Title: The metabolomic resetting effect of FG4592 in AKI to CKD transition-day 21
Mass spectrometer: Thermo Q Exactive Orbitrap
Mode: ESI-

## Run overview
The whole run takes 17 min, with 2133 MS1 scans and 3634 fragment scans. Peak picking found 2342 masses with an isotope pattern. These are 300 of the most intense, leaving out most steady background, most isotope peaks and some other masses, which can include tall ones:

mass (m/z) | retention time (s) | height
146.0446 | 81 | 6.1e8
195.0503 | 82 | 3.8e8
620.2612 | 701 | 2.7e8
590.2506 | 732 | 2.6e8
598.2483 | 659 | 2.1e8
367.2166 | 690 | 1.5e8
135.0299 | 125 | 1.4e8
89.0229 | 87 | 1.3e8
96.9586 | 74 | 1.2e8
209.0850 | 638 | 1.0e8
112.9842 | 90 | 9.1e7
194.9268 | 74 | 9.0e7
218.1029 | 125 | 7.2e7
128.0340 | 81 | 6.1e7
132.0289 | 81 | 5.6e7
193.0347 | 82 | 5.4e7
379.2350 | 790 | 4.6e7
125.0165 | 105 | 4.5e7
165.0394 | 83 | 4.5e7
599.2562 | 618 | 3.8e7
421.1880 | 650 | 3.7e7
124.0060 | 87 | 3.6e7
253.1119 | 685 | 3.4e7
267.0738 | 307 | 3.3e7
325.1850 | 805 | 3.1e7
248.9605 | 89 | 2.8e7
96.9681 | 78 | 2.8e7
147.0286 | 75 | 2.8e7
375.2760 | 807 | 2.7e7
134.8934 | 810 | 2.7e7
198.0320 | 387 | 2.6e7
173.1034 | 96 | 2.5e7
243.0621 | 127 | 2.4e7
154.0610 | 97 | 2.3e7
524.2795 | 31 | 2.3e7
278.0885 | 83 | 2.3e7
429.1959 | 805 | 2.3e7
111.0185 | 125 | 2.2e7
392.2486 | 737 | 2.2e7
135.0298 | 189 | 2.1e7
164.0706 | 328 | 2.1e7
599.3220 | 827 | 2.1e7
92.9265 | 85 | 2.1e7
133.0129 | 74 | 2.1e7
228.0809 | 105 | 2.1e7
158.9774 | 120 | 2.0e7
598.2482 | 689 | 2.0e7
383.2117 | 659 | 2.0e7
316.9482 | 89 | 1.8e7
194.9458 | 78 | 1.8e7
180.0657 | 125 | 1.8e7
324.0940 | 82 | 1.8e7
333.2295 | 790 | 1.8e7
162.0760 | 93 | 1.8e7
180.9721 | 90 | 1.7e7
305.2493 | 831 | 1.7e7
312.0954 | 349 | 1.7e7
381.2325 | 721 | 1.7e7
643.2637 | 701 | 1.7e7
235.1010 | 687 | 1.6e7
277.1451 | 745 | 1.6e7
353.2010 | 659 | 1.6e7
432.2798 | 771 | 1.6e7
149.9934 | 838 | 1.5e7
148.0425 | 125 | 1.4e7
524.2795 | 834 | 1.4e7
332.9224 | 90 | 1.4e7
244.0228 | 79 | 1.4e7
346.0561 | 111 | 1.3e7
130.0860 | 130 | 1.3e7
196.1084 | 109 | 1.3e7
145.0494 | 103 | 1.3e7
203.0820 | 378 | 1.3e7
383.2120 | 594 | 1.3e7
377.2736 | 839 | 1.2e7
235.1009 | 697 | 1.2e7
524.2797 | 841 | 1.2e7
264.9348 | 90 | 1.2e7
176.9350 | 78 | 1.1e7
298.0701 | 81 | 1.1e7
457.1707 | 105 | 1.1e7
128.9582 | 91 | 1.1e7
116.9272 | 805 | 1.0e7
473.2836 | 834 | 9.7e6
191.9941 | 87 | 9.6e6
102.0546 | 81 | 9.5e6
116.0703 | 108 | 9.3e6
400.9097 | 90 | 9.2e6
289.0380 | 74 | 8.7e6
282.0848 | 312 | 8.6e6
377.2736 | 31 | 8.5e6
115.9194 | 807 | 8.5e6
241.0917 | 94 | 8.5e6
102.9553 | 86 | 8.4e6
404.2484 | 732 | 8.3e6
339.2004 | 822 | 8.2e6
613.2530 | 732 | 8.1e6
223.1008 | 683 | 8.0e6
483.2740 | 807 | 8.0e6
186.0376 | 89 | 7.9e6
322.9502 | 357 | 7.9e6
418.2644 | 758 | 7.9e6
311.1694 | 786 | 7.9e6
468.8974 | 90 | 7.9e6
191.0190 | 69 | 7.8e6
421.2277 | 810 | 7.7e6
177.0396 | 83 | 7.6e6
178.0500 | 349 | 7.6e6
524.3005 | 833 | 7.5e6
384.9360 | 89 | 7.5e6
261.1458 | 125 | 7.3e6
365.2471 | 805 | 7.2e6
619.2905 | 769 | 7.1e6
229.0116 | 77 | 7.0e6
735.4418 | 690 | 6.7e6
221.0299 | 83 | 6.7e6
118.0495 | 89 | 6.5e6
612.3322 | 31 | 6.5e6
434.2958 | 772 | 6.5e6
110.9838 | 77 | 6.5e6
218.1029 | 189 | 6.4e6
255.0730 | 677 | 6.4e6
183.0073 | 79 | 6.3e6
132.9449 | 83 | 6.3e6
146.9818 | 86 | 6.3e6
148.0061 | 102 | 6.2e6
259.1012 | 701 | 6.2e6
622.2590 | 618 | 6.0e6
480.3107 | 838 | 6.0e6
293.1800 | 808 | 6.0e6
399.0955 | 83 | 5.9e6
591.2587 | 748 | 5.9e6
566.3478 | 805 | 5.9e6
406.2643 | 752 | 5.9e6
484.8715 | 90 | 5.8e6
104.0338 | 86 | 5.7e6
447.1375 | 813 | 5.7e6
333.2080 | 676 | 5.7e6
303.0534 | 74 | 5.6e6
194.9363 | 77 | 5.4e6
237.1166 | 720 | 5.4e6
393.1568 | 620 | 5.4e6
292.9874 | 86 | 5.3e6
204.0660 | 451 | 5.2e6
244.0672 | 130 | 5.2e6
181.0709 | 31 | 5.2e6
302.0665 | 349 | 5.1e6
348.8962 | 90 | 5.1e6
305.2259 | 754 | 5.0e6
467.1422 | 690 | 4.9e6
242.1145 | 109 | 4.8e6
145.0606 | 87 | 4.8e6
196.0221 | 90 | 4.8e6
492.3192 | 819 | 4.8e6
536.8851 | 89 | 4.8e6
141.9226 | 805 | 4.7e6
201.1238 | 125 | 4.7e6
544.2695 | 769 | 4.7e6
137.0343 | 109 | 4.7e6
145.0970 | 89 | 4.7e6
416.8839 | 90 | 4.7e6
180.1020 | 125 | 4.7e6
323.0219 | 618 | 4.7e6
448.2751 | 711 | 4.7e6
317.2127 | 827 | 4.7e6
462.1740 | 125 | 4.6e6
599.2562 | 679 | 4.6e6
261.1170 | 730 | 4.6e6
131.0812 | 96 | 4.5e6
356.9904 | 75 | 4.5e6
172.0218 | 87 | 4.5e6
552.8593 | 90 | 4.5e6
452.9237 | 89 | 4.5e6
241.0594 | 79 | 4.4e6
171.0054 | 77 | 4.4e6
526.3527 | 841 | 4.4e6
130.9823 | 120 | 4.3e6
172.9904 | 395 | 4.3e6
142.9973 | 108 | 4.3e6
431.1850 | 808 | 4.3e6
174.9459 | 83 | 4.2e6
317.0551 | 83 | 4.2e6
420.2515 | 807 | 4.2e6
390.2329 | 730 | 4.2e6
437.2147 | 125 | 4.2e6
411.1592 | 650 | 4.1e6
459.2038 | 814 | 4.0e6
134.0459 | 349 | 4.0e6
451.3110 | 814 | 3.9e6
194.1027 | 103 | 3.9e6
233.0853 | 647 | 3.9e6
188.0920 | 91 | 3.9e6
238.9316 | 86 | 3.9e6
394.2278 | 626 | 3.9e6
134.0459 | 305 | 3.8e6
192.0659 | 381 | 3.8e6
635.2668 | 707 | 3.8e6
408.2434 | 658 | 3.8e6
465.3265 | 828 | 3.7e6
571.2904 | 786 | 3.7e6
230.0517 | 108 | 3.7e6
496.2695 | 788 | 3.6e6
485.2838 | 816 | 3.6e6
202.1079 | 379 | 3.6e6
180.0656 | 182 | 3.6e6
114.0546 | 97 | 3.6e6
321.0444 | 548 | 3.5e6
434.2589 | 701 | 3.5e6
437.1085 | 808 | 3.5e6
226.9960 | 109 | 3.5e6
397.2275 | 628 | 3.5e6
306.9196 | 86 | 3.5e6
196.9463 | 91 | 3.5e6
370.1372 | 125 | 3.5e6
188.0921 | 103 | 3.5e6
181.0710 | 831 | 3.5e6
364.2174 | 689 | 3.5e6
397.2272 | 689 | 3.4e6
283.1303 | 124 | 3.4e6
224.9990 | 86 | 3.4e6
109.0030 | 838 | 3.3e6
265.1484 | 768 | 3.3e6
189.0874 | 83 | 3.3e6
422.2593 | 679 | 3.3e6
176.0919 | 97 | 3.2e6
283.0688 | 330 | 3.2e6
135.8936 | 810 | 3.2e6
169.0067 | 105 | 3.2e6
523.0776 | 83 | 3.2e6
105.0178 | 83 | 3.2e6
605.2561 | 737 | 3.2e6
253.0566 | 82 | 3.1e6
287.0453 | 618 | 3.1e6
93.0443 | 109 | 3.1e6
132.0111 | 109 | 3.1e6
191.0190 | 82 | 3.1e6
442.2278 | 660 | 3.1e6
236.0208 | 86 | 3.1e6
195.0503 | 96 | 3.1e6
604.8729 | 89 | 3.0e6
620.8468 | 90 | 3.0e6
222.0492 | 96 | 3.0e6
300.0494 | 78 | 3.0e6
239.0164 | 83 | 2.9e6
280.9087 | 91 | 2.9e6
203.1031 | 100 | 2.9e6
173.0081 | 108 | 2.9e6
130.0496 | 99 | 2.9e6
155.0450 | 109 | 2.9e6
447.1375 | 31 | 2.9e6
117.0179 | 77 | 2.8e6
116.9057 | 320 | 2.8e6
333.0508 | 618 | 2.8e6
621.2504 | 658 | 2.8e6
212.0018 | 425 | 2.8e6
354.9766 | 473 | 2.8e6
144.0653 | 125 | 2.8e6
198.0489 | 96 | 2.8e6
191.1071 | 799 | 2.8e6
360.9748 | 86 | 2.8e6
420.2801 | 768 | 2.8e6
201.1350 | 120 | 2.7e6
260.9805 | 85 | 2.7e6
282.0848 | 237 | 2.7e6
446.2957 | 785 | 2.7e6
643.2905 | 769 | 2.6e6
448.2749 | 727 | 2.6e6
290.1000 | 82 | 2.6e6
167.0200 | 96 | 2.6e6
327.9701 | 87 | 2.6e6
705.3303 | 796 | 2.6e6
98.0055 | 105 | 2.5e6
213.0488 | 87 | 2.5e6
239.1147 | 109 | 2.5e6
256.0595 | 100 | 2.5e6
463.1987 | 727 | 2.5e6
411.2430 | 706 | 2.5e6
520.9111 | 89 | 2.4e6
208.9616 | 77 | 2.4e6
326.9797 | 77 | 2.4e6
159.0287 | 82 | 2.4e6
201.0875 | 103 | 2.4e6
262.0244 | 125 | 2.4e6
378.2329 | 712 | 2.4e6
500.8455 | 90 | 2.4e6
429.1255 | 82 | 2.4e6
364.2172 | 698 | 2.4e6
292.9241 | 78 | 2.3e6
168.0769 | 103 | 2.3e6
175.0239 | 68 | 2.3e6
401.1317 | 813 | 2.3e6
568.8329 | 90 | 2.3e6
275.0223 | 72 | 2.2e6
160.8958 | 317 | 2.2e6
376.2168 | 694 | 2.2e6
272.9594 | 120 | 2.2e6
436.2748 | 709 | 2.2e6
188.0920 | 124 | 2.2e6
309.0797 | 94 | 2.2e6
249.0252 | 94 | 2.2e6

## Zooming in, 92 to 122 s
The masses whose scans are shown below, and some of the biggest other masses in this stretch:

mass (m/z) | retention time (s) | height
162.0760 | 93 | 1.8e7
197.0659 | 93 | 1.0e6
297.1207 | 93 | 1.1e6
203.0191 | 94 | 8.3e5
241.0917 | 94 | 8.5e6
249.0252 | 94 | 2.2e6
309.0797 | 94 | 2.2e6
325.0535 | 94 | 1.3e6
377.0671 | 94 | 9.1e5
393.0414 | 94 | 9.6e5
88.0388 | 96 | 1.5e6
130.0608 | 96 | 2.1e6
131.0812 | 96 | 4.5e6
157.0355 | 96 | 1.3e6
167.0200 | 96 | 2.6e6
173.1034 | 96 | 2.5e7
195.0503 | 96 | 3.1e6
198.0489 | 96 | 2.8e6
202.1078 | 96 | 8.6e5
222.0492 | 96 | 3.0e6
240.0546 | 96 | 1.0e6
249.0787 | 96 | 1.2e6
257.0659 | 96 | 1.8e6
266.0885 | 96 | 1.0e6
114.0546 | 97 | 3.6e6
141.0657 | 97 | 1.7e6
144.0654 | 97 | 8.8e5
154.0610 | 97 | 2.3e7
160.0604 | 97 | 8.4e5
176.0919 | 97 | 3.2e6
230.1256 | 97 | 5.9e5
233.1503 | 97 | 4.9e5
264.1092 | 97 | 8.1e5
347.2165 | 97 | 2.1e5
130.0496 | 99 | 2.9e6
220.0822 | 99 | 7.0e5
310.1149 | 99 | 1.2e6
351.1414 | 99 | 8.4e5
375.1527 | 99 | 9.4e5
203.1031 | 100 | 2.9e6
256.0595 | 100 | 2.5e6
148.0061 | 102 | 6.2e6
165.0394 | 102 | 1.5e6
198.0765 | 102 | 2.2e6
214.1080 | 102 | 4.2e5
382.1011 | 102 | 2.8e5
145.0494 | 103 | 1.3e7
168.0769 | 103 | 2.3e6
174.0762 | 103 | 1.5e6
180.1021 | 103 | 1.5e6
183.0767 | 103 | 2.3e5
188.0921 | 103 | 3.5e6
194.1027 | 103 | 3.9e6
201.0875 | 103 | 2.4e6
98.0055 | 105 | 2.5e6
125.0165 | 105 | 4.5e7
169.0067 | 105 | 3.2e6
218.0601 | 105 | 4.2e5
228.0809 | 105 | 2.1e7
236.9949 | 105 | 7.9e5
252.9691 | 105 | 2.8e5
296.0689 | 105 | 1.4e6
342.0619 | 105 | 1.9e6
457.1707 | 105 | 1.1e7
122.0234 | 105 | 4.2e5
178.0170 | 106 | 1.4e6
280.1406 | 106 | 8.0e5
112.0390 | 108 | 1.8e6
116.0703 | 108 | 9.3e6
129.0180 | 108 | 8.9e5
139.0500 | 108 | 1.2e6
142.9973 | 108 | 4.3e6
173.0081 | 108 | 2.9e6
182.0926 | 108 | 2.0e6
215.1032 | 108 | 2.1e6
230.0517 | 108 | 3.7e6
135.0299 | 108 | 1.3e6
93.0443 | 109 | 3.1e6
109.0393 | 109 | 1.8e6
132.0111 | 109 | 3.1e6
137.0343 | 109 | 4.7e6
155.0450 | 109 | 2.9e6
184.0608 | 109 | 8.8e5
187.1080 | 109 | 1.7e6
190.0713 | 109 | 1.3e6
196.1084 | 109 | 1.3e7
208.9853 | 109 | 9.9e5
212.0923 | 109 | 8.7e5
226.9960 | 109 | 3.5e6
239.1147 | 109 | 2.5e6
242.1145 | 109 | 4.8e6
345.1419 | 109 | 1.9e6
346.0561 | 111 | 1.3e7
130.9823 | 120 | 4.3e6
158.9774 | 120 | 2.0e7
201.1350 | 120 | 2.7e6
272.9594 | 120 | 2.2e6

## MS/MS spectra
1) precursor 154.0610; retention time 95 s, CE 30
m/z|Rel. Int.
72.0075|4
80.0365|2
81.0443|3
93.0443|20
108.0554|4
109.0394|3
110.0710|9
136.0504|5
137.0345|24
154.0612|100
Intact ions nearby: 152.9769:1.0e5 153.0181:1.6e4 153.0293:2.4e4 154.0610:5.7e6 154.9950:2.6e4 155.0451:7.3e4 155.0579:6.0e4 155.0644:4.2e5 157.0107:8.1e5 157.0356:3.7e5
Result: Putatively histidine (C6H9N3O2, [M-H]-): [nH]1cnc(CC(N)C(=O)O)c1. Class: Organic acids and derivatives > Carboxylic acids and derivatives.

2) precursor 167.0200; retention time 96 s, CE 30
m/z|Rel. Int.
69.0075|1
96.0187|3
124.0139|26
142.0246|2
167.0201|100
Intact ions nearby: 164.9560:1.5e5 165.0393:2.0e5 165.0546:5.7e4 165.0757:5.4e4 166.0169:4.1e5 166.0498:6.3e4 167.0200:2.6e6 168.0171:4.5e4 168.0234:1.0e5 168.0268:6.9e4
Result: C5H4N4O3, seen as [M-H]-. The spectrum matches Uric acid, O=c1[nH]c(=O)c2[nH]c(=O)[nH]c2[nH]1 (MSI level 2). Class: Imidazopyrimidines.

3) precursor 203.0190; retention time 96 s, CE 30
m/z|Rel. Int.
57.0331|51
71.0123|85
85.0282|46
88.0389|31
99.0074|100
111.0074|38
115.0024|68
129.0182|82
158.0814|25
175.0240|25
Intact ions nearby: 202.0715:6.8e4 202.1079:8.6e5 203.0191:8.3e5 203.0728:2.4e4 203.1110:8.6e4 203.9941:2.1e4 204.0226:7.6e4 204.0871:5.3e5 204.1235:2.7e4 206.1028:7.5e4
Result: Neutral losses: CO to 175.0240, C2H2O3 to 129.0182. Ion formula probably C7H7O7-. Estimated probability 0.80.

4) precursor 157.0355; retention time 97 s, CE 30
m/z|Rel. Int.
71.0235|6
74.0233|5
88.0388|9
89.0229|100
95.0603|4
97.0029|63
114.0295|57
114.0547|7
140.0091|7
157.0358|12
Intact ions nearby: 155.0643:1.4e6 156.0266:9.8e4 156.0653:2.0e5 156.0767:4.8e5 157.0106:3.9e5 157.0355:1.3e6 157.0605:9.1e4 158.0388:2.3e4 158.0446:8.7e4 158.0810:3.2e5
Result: Tentative: Allantoin (C4H6N4O3, [M-H]-), NC(=O)NC1NC(=O)NC1=O, or a close isomer. Compound class: Organoheterocyclic compounds / Azoles.

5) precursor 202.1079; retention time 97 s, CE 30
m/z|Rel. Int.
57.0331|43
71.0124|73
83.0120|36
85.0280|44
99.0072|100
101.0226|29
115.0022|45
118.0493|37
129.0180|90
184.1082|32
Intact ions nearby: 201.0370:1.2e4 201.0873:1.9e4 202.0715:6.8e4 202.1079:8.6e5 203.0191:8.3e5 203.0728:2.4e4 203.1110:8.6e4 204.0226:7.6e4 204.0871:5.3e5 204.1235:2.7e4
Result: Composition C9H16NO4-; not identified further. Estimated probability 0.93.

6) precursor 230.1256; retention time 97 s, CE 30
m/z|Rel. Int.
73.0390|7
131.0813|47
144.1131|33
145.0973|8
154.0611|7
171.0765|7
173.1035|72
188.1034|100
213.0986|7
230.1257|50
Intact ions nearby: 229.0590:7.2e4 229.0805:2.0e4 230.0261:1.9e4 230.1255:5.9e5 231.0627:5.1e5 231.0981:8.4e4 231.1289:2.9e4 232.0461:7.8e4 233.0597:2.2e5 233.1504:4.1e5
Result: Composition C8H16N5O3-; not identified further. Estimated probability 1.00. Class: Carboxylic acids and derivatives.

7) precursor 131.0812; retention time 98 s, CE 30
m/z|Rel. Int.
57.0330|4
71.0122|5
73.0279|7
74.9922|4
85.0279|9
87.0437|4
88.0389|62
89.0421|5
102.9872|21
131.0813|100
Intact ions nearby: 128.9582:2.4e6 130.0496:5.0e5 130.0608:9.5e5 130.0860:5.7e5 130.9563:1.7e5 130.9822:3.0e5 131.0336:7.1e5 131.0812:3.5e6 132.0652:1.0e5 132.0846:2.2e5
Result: Ion C5H11N2O2-, likely [M-H]- of C5H12N2O2; structure open. Estimated probability 0.95. Class: Carboxylic acids and derivatives.
Chance of each structure for C5H12N2O2 [M-H]-: 2-(1-aminoethylamino)propanoic acid, CC(N)NC(C)C(=O)O (0.33); other (0.67)

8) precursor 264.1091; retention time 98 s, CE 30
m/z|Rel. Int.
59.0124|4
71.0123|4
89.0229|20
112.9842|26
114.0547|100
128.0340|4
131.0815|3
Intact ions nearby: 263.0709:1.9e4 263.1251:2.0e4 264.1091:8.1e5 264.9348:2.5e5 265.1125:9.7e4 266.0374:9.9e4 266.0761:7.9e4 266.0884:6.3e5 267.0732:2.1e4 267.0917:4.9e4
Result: Ion formula probably C10H18NO7-. Another ion of the same compound would help confirm this. Estimated probability 0.69.

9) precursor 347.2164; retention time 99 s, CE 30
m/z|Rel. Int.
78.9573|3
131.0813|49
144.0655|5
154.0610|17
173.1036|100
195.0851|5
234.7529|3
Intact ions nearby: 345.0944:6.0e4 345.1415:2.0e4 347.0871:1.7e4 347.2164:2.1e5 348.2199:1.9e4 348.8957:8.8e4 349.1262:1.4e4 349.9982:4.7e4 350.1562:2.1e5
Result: Composition C12H27N8O4-; not identified further. Estimated probability 1.00. Class: Carboxylic acids and derivatives.

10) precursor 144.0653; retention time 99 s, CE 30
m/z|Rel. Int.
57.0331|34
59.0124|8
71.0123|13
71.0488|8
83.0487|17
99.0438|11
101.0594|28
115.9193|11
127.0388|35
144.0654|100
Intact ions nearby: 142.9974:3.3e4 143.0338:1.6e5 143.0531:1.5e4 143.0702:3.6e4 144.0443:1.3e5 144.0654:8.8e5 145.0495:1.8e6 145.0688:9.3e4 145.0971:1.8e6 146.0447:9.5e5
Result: Ion formula probably C6H10NO3-. Estimated probability 0.53.

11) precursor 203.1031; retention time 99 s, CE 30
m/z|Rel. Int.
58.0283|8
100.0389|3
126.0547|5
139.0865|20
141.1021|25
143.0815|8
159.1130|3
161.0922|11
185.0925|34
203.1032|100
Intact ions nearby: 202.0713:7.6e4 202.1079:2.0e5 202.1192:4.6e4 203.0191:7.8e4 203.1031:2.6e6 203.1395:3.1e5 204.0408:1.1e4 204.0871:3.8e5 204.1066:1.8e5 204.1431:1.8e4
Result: Composition C8H15N2O4-; not identified further. Estimated probability 1.00. Class: Carboxylic acids and derivatives.

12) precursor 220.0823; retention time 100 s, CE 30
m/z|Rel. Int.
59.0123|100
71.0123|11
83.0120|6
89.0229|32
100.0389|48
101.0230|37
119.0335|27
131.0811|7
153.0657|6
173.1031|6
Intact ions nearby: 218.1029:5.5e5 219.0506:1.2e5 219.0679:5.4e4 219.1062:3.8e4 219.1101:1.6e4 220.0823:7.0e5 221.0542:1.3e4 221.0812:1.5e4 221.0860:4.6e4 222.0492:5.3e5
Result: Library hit: N-acetylglucosamine; C8H15NO6; [M-H]-; OC1C(CO)OC(O)C(NC(C)=O)C1O. Alternative with the same formula: N-Acetyl-D-Mannosamine (CC(O)=NC(C=O)C(O)C(O)C(O)CO). (Organic oxygen compounds / Organooxygen compounds)

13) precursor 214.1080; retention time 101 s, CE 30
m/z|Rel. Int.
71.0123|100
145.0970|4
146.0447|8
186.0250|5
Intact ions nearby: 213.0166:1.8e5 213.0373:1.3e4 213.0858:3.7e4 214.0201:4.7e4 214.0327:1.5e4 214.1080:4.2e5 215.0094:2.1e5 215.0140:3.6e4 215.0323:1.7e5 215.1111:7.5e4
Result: Ion formula probably C10H16NO4-. Estimated probability 0.72.

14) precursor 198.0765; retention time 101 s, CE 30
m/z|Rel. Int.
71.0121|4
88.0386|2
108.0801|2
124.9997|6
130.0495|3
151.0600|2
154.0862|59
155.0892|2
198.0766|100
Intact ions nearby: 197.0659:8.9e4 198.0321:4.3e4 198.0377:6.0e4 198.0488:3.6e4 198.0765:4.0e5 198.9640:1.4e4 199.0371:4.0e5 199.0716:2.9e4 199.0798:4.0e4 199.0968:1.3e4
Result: Composition C9H12NO4-; not identified further. Estimated probability 0.95. Class: Carboxylic acids and derivatives.

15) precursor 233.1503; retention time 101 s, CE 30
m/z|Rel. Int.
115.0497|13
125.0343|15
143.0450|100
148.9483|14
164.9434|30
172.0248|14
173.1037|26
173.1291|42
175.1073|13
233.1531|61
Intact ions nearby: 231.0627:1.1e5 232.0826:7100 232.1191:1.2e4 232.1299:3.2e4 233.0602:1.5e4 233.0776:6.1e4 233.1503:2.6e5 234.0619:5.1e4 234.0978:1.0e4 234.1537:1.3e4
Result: Neutral losses: C2H4O2 to 173.1291.

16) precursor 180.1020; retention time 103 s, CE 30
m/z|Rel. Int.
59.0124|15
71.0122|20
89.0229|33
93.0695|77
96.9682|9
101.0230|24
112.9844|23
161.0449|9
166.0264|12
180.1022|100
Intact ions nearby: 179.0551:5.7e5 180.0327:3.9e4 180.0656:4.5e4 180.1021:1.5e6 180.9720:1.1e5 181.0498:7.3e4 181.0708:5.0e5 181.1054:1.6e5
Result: Low-mass fragments fit 71.0122 C3H3O2-, 59.0124 C2H3O2-.

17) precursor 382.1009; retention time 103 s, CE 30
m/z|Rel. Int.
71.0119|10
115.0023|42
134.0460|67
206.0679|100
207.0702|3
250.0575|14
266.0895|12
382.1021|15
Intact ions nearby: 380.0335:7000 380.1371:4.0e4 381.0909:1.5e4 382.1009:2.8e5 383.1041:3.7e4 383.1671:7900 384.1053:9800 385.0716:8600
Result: [M-H]- of S-N6-succinyladenosine (C14H17N5O8); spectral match. c1nc2c(NC(CC(=O)O)C(=O)O)ncnc2n1C1OC(CO)C(O)C1O. (Purine nucleosides)

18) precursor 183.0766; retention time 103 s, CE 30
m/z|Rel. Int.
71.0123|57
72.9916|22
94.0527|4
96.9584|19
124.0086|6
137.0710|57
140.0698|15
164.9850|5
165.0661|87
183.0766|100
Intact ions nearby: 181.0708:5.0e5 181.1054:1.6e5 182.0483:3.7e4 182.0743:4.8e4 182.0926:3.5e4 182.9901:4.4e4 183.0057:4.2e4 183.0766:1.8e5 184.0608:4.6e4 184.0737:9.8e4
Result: Ion formula probably C8H11N2O3-. Estimated probability 0.83.

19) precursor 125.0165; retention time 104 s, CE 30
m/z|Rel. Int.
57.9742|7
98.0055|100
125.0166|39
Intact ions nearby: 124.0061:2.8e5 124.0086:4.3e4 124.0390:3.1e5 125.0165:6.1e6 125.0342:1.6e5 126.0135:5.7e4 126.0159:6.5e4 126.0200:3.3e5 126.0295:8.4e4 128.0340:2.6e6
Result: Ion C5H5N2S-, likely [M-H]- of C5H6N2S; structure open. Estimated probability 0.99.

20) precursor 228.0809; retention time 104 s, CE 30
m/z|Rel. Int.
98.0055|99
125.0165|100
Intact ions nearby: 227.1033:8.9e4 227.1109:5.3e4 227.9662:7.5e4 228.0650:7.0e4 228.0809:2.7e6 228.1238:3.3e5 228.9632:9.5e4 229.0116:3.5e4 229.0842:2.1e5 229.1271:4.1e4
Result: [M-H]- of C9H15N3O2S, probably Ergothioneine, C[N+](C)(C)C(Cc1cnc([S-])[nH]1)C(=O)O. Estimated probability 0.83. Class: Carboxylic acids and derivatives.
Chance of each structure for C9H15N3O2S [M-H]-: Ergothioneine, C[N+](C)(C)C(Cc1cnc([S-])[nH]1)C(=O)O (0.83); other (0.17)

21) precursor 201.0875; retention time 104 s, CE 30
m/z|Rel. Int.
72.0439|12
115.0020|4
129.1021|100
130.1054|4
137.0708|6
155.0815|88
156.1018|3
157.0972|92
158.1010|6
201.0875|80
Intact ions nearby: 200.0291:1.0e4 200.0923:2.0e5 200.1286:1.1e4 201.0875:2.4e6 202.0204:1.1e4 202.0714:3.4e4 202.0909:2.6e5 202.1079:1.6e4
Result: Composition C8H13N2O4-; not identified further. Estimated probability 1.00.

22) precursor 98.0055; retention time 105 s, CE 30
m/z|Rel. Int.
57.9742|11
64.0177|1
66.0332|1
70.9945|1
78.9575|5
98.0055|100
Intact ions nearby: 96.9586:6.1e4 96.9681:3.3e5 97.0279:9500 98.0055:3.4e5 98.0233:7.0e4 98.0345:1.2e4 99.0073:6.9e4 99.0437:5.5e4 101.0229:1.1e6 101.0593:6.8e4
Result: Comes out with scan 20, which has this ion among its fragments, so it may be a piece formed before the scan. Going by this scan only: Likely inorganic or metal-containing ion. Estimated probability 0.65.

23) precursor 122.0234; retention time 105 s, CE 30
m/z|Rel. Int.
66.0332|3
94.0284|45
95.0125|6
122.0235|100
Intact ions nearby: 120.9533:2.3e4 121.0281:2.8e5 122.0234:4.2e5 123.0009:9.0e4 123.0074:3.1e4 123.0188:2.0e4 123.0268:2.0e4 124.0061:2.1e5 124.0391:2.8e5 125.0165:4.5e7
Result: Neutral losses: HCN to 95.0125, CO to 94.0284. Ion C6H4NO2-, likely [M-H]- of C6H5NO2; structure open. Estimated probability 0.89.

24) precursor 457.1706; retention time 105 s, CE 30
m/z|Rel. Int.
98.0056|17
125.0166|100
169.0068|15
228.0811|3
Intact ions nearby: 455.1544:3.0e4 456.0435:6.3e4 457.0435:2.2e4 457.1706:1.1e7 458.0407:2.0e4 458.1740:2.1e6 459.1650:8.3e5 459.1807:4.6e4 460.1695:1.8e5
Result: Appears at about the same time as scan 20, and the two masses fit one molecule, C9H15N3O2S, as [M-H]- there and [2M-H]- here. That would make the ion C18H29N6O4S2-.

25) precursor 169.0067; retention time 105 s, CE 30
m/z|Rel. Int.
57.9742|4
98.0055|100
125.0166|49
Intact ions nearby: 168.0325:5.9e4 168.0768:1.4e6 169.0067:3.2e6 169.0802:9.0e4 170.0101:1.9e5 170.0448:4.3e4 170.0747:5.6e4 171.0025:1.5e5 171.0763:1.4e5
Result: Ion formula probably C6H5N2O2S-. Estimated probability 0.77.

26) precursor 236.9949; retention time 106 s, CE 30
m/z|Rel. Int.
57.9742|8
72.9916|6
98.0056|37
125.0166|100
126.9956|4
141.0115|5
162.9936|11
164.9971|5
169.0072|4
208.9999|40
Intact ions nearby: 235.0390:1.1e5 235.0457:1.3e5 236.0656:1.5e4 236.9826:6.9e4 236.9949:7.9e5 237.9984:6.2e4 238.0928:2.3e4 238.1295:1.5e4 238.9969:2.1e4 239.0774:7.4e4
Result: Neutral losses: CO to 208.9999, C2H2O3 to 162.9936. Ion formula probably C7H6N2NaO4S-. Another ion of the same compound would help confirm this. Estimated probability 0.68.

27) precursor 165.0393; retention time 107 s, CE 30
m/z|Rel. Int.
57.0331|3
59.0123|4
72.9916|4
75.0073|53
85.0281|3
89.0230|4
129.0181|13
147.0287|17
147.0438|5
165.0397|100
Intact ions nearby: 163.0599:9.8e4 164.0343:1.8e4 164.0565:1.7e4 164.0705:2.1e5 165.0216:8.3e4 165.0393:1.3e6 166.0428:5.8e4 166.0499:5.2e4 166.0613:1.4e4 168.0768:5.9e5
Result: Neutral losses: H2O to 147.0287, 2 H2O to 129.0181. Tentatively Xylonic acid, O=C(O)C(O)C(O)C(O)CO or a related isomer (C5H10O6, [M-H]-). Estimated probability 0.51. Class: Organooxygen compounds.
Chance of each structure for C5H10O6 [M-H]-: Xylonic acid, O=C(O)C(O)C(O)C(O)CO (0.46); other (0.54)

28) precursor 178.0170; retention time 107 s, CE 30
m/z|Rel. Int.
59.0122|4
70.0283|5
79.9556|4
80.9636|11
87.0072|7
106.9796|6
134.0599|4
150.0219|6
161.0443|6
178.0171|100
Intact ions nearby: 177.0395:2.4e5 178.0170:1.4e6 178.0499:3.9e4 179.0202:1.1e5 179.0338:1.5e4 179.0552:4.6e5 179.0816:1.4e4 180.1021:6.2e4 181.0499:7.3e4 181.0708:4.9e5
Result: Ion C5H8NO4S-, likely [M-H]- of C5H9NO4S; structure open. Estimated probability 0.99. Class: Organic sulfonic acids and derivatives.
Chance of each structure for C5H9NO4S [M-H]-: O=CC=CNCCS(=O)(=O)O (in silico) (0.07); 2-(prop-2-enoylamino)ethanesulfonic acid, C=CC(=O)NCCS(=O)(=O)O (0.05); 1-(prop-2-enoylamino)ethanesulfonic acid, C=CC(=O)NC(C)S(=O)(=O)O (0.05); C=CN(C=O)CCS(=O)(=O)O (in silico) (0.04); other (0.79)

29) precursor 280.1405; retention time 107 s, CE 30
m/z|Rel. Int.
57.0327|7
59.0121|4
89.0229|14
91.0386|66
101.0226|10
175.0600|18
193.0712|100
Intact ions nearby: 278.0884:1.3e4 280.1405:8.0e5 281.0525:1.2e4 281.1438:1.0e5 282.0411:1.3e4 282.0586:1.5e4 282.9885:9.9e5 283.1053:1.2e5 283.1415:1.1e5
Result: Low-mass fragments fit 91.0386 C3H7O3-, 89.0229 C3H5O3-, 57.0327 C3H5O-.

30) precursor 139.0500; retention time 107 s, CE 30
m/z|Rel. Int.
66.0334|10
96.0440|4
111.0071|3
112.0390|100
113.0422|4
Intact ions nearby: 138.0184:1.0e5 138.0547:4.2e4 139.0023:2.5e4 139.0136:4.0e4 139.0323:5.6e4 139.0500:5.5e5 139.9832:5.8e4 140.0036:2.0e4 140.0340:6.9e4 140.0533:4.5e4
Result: Composition C6H7N2O2-; not identified further. Estimated probability 0.92.

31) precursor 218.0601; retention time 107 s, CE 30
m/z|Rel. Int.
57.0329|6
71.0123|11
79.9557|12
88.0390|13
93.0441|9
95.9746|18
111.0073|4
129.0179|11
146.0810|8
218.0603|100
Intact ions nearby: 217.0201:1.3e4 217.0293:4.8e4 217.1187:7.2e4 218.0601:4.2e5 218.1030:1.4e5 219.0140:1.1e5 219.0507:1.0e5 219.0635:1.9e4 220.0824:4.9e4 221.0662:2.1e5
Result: Low-mass fragments fit 88.0390 C3H6NO2-, 71.0123 C3H3O2-, 57.0329 C3H5O-. Ranked ion formulas (unconfirmed): C7H12N3O3S- 0.63. If right, neutral C7H13N3O3S, [M-H]-.

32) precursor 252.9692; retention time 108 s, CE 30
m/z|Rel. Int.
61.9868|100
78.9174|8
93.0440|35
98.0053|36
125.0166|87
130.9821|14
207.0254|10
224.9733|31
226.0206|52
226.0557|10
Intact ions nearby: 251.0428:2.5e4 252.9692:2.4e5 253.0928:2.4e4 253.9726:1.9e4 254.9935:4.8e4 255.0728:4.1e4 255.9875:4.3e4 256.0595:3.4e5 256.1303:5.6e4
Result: Neutral losses: CO to 224.9733.

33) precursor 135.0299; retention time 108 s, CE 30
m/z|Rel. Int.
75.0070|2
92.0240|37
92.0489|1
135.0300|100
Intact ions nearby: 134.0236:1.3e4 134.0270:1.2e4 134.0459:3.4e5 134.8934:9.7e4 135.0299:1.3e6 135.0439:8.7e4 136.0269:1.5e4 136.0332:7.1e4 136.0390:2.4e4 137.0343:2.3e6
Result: Ion formula probably C4H7O5-. Another ion of the same compound would help confirm this.

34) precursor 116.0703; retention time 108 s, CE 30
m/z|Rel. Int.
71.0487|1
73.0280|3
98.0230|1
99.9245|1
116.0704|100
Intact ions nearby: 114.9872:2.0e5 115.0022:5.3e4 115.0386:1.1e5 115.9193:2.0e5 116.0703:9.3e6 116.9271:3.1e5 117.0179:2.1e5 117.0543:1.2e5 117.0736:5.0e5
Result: Neutral losses: CH3NO to 71.0487. Ion C5H10NO2-, likely [M-H]- of C5H11NO2; structure open. Estimated probability 0.80.

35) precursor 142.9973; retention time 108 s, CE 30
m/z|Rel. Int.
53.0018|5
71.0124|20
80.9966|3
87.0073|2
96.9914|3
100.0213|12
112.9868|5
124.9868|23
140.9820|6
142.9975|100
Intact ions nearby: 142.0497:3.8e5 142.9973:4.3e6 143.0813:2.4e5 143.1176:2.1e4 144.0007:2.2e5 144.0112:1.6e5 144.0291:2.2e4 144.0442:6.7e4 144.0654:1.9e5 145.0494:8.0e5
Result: Composition C5H3O5-; not identified further. Estimated probability 1.00.

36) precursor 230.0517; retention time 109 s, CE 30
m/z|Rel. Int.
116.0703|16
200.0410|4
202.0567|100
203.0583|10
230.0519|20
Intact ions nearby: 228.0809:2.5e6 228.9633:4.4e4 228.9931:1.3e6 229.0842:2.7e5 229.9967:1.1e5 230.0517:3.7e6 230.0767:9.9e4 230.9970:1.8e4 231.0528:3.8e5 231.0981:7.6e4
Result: Neutral losses: CO to 202.0567. Ion formula probably C9H9N3NaO3-. Another ion of the same compound would help confirm this. Estimated probability 0.65.

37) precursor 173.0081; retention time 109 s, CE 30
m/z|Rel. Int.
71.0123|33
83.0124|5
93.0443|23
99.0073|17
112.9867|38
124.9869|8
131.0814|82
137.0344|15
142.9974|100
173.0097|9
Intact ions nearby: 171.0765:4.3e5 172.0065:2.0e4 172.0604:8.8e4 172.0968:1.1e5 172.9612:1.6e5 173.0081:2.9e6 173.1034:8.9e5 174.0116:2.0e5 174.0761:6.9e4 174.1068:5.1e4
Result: Neutral losses: CH2O to 142.9974, C2H4O2 to 112.9867, C2H2O3 to 99.0073. Composition C6H5O6-; not identified further. A better scan would help confirm this. Estimated probability 0.98.

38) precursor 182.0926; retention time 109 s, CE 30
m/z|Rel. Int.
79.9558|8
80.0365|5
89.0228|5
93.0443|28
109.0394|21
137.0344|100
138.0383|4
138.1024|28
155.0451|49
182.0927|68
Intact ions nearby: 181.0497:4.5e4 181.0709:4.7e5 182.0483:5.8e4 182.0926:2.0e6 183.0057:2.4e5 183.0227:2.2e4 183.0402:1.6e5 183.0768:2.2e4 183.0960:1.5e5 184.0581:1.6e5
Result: Ion C8H12N3O2-, likely [M-H]- of C8H13N3O2; structure open. Estimated probability 0.99. Class: Carboxylic acids and derivatives.
Chance of each structure for C8H13N3O2 [M-H]-: 2-(dimethylamino)-3-(1H-imidazol-5-yl)propanoic acid, CN(C)C(Cc1cnc[nH]1)C(=O)O (0.41); 2-(ethylamino)-3-(1H-imidazol-5-yl)propanoic acid, CCNC(Cc1cnc[nH]1)C(=O)O (0.19); other (0.40)

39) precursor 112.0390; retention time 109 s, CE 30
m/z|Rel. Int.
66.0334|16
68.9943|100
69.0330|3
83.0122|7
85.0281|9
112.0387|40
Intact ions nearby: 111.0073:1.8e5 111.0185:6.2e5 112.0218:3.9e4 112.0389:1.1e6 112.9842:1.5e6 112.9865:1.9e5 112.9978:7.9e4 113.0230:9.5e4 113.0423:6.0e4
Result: Elutes with scan 30, which has this ion among its fragments, so it may be a piece broken off in the ion source. Going by this scan only: Neutral losses: CH2O2 to 66.0334. Ion formula probably C5H6NO2-. Another ion of the same compound would help confirm this.

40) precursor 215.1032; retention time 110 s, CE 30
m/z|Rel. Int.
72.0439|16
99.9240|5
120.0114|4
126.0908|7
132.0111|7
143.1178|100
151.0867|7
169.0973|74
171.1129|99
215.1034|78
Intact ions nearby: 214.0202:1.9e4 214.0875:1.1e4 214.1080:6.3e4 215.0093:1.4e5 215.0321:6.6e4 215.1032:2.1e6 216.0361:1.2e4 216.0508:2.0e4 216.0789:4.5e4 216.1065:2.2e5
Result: Ion formula probably C9H15N2O4-. Estimated probability 0.73.

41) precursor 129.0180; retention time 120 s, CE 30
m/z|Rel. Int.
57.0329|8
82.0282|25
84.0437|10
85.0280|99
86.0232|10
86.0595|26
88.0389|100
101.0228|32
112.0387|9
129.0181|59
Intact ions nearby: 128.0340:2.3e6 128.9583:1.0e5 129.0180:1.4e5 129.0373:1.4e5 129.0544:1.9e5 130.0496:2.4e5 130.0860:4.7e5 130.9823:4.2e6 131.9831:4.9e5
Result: Neutral losses: CO to 101.0228, CO2 to 85.0280. Composition C5H5O4-; not identified further. A better scan would help confirm this. The spectrum may be mixed.

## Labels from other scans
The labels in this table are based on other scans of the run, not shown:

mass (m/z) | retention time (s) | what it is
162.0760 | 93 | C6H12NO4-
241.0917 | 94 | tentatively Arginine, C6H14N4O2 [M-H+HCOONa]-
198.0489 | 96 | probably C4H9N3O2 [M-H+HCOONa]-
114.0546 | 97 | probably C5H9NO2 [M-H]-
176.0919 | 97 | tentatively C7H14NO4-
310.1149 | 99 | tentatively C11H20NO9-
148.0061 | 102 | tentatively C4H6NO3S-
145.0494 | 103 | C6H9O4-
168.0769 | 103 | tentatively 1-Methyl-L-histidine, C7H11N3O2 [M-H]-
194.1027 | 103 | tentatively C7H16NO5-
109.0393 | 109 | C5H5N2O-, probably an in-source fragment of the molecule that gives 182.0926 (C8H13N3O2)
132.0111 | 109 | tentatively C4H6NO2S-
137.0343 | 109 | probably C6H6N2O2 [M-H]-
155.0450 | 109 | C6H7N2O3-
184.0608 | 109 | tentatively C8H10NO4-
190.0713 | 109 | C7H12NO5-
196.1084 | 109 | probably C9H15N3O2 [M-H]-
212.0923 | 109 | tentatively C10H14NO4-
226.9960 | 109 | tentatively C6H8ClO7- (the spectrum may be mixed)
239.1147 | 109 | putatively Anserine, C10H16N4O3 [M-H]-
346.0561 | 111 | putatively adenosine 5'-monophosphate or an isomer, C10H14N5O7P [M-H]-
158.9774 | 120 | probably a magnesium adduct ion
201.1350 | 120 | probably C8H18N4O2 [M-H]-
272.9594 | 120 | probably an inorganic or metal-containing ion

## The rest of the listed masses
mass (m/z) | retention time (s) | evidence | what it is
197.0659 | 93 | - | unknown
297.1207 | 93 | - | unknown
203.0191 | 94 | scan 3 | tentatively C7H7O7-
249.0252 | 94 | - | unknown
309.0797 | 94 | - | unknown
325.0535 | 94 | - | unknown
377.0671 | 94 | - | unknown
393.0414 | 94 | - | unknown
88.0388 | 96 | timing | probably an in-source fragment of the molecule that gives 131.0812 (C5H12N2O2)
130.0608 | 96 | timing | probably [M-H]- of the molecule that gives 198.0489 (C4H9N3O2)
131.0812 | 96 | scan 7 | probably C5H12N2O2 [M-H]-
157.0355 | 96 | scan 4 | tentatively Allantoin or an isomer, C4H6N4O3 [M-H]-
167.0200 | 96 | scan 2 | putatively Uric acid, C5H4N4O3 [M-H]-
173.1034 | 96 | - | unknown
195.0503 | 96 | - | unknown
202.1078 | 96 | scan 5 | C9H16NO4-
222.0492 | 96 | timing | probably [M-H+HCOONa]- of the molecule that gives 154.0610 (putatively histidine)
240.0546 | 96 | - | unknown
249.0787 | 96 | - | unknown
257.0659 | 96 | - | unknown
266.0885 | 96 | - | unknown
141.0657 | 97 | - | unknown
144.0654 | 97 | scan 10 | tentatively C6H10NO3-
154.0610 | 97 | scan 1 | putatively histidine, C6H9N3O2 [M-H]-
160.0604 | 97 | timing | probably [M+HCOO]- of the molecule that gives 114.0546 (C5H9NO2)
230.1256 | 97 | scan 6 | C8H16N5O3-
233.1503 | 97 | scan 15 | unknown
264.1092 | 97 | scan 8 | tentatively C10H18NO7-
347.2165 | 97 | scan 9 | C12H27N8O4-
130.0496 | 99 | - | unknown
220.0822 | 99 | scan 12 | putatively N-acetylglucosamine or an isomer, C8H15NO6 [M-H]-
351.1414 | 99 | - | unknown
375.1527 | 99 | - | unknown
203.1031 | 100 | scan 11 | C8H15N2O4-
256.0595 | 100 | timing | probably [M+Cl]- of the molecule that gives 220.0822 (putatively N-acetylglucosamine or an isomer)
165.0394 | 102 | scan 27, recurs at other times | tentatively Xylonic acid or an isomer, C5H10O6 [M-H]- (perhaps background, or a peak's tail)
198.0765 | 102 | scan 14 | C9H12NO4-
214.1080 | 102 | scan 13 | tentatively C10H16NO4-
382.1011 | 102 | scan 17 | putatively S-N6-succinyladenosine, C14H17N5O8 [M-H]-
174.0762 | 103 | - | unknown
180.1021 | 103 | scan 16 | unknown
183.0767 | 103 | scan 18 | tentatively C8H11N2O3-
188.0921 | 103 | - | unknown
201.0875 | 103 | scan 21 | C8H13N2O4-
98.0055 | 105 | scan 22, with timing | probably an in-source fragment of the molecule that gives 228.0809 (likely Ergothioneine)
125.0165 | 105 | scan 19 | probably C5H6N2S [M-H]-
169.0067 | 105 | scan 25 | tentatively C6H5N2O2S-
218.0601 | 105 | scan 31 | unknown
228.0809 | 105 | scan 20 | likely Ergothioneine, C9H15N3O2S [M-H]-
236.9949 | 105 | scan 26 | tentatively C7H6N2NaO4S-
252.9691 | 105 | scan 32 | unknown
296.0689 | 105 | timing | probably [M-H+HCOONa]- of the molecule that gives 228.0809 (likely Ergothioneine)
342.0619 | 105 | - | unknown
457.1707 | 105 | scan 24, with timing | probably [2M-H]- of the molecule that gives 228.0809 (likely Ergothioneine)
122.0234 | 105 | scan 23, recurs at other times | probably C6H5NO2 [M-H]- (perhaps background, or a peak's tail)
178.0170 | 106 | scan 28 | probably C5H9NO4S [M-H]-
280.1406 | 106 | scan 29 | unknown
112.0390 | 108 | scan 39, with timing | C5H6NO2-, probably an in-source fragment of the molecule that gives 139.0500 (C6H7N2O2-)
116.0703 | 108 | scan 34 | probably C5H11NO2 [M-H]-
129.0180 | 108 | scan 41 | probably C5H5O4- (the spectrum may be mixed)
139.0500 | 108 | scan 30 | C6H7N2O2-
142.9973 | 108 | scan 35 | C5H3O5-
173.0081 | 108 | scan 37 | probably C6H5O6-
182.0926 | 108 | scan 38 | probably C8H13N3O2 [M-H]-
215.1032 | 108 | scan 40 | tentatively C9H15N2O4-
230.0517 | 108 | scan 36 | tentatively C9H9N3NaO3-
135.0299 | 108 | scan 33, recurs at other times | tentatively C4H7O5- (perhaps background, or a peak's tail)
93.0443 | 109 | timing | probably an in-source fragment of the molecule that gives 182.0926 (C8H13N3O2)
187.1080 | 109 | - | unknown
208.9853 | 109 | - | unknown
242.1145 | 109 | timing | probably [M+HCOO]- of the molecule that gives 196.1084 (C9H15N3O2)
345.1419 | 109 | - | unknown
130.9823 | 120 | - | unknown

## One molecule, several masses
- At 96 s, 2 masses probably come from one molecule, C5H12N2O2: 131.0812 [M-H]- and 88.0388 fragment.
- At 96 s, 2 masses probably come from one molecule, C4H9N3O2: 198.0489 [M-H+HCOONa]- and 130.0608 [M-H]-.
- At 97 s, 2 masses probably come from one molecule, putatively histidine (C6H9N3O2): 154.0610 [M-H]- and 222.0492 [M-H+HCOONa]-.
- At 97 s, 2 masses probably come from one molecule, C5H9NO2: 114.0546 [M-H]- and 160.0604 [M+HCOO]-.
- At 99 s, 2 masses probably come from one molecule, putatively N-acetylglucosamine or an isomer (C8H15NO6): 220.0822 [M-H]- and 256.0595 [M+Cl]-.
- At 105 s, 4 masses probably come from one molecule, likely Ergothioneine (C9H15N3O2S): 228.0809 [M-H]-, 296.0689 [M-H+HCOONa]-, 457.1707 [2M-H]- and 98.0055 fragment.
- At 108 s, 3 masses probably come from one molecule, C8H13N3O2: 182.0926 [M-H]-, 93.0443 fragment and 109.0393 fragment.
- At 109 s, 2 masses probably come from one molecule, C9H15N3O2: 196.1084 [M-H]- and 242.1145 [M+HCOO]-.